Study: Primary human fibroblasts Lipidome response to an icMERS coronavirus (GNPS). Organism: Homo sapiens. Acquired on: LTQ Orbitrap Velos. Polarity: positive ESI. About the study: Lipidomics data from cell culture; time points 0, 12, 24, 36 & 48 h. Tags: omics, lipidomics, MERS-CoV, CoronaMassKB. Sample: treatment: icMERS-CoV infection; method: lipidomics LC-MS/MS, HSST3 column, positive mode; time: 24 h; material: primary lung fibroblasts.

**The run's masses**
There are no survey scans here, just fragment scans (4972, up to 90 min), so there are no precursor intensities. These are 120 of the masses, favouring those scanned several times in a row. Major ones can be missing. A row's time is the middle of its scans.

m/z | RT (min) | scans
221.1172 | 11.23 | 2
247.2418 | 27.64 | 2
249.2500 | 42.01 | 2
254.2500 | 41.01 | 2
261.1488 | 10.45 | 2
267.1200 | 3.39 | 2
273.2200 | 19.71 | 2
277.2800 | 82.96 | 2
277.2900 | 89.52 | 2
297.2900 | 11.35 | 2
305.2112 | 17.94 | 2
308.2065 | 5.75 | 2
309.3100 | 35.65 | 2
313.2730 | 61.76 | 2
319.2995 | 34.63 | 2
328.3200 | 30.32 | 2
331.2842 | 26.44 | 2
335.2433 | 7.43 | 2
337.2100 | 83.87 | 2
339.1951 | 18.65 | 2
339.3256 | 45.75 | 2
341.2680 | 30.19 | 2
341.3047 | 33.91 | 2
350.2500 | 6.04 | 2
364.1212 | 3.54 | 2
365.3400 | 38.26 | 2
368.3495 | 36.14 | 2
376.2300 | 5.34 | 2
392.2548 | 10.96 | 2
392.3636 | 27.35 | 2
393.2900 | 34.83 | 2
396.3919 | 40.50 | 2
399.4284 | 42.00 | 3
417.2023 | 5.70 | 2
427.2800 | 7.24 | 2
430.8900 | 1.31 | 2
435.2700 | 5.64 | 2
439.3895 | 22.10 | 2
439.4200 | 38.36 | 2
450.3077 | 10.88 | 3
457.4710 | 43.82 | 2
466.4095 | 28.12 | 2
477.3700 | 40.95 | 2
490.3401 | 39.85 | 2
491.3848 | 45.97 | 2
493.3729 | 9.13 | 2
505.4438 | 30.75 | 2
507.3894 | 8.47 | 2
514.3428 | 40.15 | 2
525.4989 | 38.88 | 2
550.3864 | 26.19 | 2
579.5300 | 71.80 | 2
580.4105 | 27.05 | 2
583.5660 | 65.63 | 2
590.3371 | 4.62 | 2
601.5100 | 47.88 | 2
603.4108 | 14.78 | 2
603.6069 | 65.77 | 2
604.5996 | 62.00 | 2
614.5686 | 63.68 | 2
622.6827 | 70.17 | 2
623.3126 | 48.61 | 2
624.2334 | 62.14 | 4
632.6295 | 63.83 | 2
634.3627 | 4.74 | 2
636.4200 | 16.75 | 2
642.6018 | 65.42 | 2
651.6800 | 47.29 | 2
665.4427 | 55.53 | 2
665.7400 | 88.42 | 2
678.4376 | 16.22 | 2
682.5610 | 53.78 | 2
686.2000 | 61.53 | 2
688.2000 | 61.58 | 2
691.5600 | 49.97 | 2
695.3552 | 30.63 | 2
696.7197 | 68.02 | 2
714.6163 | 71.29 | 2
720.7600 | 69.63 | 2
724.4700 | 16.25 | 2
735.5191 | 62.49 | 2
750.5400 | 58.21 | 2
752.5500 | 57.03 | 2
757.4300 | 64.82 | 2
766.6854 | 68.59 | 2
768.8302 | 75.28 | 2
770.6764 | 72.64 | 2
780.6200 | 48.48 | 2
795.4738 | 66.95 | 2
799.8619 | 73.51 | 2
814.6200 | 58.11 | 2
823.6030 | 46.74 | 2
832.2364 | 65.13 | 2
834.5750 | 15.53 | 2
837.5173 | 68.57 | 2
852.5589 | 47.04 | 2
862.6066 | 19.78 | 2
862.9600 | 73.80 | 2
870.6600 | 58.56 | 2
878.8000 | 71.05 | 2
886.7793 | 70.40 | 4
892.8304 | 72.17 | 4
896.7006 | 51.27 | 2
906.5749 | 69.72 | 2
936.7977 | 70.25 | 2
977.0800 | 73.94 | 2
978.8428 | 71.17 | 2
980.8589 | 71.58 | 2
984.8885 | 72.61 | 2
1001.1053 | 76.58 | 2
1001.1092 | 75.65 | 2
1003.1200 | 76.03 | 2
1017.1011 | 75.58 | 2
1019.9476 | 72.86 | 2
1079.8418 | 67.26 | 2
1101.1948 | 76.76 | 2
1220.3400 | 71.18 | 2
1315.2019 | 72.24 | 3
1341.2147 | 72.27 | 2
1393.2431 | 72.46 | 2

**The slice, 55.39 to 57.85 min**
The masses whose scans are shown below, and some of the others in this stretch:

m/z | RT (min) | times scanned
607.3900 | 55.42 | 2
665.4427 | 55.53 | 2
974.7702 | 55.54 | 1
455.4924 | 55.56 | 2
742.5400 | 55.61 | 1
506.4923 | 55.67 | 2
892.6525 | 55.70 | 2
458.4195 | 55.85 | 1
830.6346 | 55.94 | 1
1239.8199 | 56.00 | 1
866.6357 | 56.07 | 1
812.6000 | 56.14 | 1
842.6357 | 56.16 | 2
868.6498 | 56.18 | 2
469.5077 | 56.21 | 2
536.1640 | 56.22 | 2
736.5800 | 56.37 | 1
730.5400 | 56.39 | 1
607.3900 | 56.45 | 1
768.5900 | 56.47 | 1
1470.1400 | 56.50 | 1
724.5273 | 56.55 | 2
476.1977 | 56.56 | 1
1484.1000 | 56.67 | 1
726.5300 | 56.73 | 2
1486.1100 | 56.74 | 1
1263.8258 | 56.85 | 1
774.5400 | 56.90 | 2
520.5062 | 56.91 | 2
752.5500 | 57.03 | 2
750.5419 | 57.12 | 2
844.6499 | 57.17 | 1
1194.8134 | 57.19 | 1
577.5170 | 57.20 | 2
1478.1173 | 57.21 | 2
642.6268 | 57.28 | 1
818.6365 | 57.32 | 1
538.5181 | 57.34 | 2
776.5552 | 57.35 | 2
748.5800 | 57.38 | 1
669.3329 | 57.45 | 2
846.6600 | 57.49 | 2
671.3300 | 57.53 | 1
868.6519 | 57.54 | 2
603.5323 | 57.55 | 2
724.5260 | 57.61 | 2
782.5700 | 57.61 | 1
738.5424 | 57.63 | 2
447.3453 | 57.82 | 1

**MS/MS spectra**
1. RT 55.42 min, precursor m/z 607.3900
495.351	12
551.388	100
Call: Tentative composition C38H56O4P+. This scan alone may not settle the call. Much of the strong signal is not assigned to this ion.

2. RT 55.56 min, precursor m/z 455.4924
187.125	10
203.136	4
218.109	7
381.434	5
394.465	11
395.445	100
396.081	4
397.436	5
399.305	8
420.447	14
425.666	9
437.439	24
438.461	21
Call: Tentative formulas, best first: C29H63N2O+ 0.16. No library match.

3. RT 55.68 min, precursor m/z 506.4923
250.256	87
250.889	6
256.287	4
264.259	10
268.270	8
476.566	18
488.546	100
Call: The ion is C33H64NO2+. This scan alone may not settle the call. Much of the strong signal is not assigned to this ion.

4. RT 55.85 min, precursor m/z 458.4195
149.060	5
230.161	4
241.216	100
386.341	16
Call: C27H56NO4+; most likely C27H52O4 as [M+NH4]+. No structure assigned. Likely class: Fatty Acyls.
Assigned peaks:
  241.216: C15H29O2+

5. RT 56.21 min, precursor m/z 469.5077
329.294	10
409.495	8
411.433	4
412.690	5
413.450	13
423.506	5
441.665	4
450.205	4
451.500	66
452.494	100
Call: Tentative composition C30H65N2O+. This scan alone may not settle the call.

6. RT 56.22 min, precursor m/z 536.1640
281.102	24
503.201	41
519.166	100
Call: Reads as siloxane background ion. This scan alone may not settle the call.

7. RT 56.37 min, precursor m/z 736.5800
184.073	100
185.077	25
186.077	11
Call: A weak lead: PC O-32:0;O, C40H82NO8P, [M+H]+.
Assigned peaks:
  184.073: C5H15NO4P+

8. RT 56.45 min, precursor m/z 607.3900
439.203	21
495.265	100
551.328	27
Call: C38H56O4P+; most likely C38H55O4P as [M+H]+. No structure assigned. Likely class: Organic phosphoric acids and derivatives.
Ranked candidates for C38H55O4P [M+H]+:
  CC(C)(C)c1ccc(OP(=O)(Oc2ccc(C(C)(C)C)cc2C(C)(C)C)Oc2ccc(C(C)(C)C)cc2C(C)(C)C)cc1 (in silico) (0.16)
  (2-tert-butylphenyl) bis(2,4-ditert-butylphenyl) phosphate, CC(C)(C)c1ccc(OP(=O)(Oc2ccccc2C(C)(C)C)Oc2ccc(C(C)(C)C)cc2C(C)(C)C)c(C(C)(C)C)c1 (0.04)
  none of these (0.80)
Assigned peaks:
  551.328: C34H48O4P+ (loss of C4H8)
  495.265: C30H40O4P+
  439.203: C26H32O4P+

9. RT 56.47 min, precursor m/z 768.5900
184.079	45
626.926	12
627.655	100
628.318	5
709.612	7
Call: Tentative composition C44H83NO7P+. Much of the strong signal is not assigned to this ion.

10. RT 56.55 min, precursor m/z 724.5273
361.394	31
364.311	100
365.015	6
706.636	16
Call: The ion is C41H75NO7P+. Likely class: Glycerophospholipids. This scan alone may not settle the call.

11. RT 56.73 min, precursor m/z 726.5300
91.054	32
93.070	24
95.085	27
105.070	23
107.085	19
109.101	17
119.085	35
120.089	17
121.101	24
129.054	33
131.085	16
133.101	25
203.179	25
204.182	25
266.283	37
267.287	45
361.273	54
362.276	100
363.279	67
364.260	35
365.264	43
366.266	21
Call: Tentative composition C41H75NO7P+. The selected precursor is its M+2 isotope peak.

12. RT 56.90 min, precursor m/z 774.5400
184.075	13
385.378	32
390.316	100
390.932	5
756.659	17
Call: Tentative composition C45H77NO7P+.
Assigned peaks:
  184.075: C12H10NO+

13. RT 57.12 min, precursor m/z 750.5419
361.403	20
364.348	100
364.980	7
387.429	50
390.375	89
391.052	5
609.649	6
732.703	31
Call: The ion is C43H77NO7P+. This scan alone may not settle the call. Much of the strong signal is not assigned to this ion.

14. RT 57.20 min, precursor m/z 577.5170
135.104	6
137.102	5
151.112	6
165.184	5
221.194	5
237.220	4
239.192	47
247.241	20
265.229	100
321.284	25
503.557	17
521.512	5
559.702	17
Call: The ion is C37H69O4+. This scan alone may not settle the call.

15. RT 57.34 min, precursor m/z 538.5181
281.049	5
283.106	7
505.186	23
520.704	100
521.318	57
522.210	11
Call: Tentative composition C34H68NO3+. This scan alone may not settle the call.

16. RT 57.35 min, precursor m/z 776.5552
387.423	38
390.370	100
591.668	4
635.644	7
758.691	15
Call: Tentative composition C45H79NO7P+. Likely class: Glycerophospholipids. This scan alone may not settle the call.
Assigned peaks:
  390.370: C26H48NO+

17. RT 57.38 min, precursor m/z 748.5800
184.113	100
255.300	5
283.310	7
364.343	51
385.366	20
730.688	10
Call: Tentative composition C41H83NO8P+. Likely class: Glycerophospholipids. This scan alone may not settle the call.
Assigned peaks:
  385.366: C24H49O3+
  184.113: C13H14N+

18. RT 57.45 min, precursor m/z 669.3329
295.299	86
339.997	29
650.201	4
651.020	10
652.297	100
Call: Tentative formulas, best first: C30H53O16+ 0.17. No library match.

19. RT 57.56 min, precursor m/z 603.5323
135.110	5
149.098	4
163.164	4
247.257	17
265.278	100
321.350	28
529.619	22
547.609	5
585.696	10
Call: Tentative composition C39H71O4+.

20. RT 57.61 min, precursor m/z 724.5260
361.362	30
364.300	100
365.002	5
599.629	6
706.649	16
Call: Tentative composition C41H75NO7P+. Likely class: Glycerophospholipids.

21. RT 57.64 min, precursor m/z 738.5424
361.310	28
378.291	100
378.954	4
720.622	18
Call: The ion is C42H77NO7P+. Likely class: Glycerophospholipids. This scan alone may not settle the call.
Assigned peaks:
  361.310: C24H41O2+

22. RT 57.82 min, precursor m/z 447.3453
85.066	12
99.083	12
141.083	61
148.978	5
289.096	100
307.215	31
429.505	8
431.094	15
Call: Tentative composition C28H47O4+. This scan alone may not settle the call. Much of the strong signal is not assigned to this ion.

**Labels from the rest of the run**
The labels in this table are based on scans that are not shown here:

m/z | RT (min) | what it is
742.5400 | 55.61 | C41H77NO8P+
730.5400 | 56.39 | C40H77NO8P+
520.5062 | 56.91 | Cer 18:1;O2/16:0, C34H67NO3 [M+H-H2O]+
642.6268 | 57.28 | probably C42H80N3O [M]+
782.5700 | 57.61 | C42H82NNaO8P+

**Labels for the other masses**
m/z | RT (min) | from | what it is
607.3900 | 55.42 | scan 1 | tentatively C38H56O4P+ (the spectrum may be mixed)
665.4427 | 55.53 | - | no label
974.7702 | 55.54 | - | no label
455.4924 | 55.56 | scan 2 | no label
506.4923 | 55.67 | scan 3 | probably C33H64NO2+ (the spectrum may be mixed)
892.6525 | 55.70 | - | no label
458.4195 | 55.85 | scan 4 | probably C27H52O4 [M+NH4]+
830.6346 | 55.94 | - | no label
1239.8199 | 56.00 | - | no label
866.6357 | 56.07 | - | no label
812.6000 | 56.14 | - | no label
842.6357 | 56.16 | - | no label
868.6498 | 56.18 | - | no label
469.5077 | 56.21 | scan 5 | tentatively C30H65N2O+
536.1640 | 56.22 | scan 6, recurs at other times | probably a siloxane background ion (perhaps background, or a peak's tail)
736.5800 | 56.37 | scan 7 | tentatively PC O-32:0;O, C40H82NO8P [M+H]+
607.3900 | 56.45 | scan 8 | probably C38H55O4P [M+H]+
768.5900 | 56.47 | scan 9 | tentatively C44H83NO7P+ (the spectrum may be mixed)
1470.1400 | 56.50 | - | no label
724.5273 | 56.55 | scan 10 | probably C41H75NO7P+
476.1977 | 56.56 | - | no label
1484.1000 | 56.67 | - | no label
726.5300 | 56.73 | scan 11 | perhaps an isotope peak of C41H75NO7P+
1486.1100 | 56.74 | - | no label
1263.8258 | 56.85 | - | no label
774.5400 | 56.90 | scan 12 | tentatively C45H77NO7P+
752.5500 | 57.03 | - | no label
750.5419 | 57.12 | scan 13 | probably C43H77NO7P+ (the spectrum may be mixed)
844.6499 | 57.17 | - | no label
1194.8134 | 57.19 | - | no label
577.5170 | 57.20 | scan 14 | probably C37H69O4+
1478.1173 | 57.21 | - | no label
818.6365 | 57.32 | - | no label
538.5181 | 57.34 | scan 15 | tentatively C34H68NO3+
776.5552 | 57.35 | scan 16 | tentatively C45H79NO7P+
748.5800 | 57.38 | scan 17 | tentatively C41H83NO8P+
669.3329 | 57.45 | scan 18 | no label
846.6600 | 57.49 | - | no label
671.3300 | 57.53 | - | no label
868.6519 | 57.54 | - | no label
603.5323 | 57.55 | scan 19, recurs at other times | tentatively C39H71O4+ (perhaps background, or a peak's tail)
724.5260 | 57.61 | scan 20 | tentatively C41H75NO7P+
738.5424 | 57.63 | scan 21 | probably C42H77NO7P+
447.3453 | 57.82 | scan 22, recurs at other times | tentatively C28H47O4+ (the spectrum may be mixed) (perhaps background, or a peak's tail)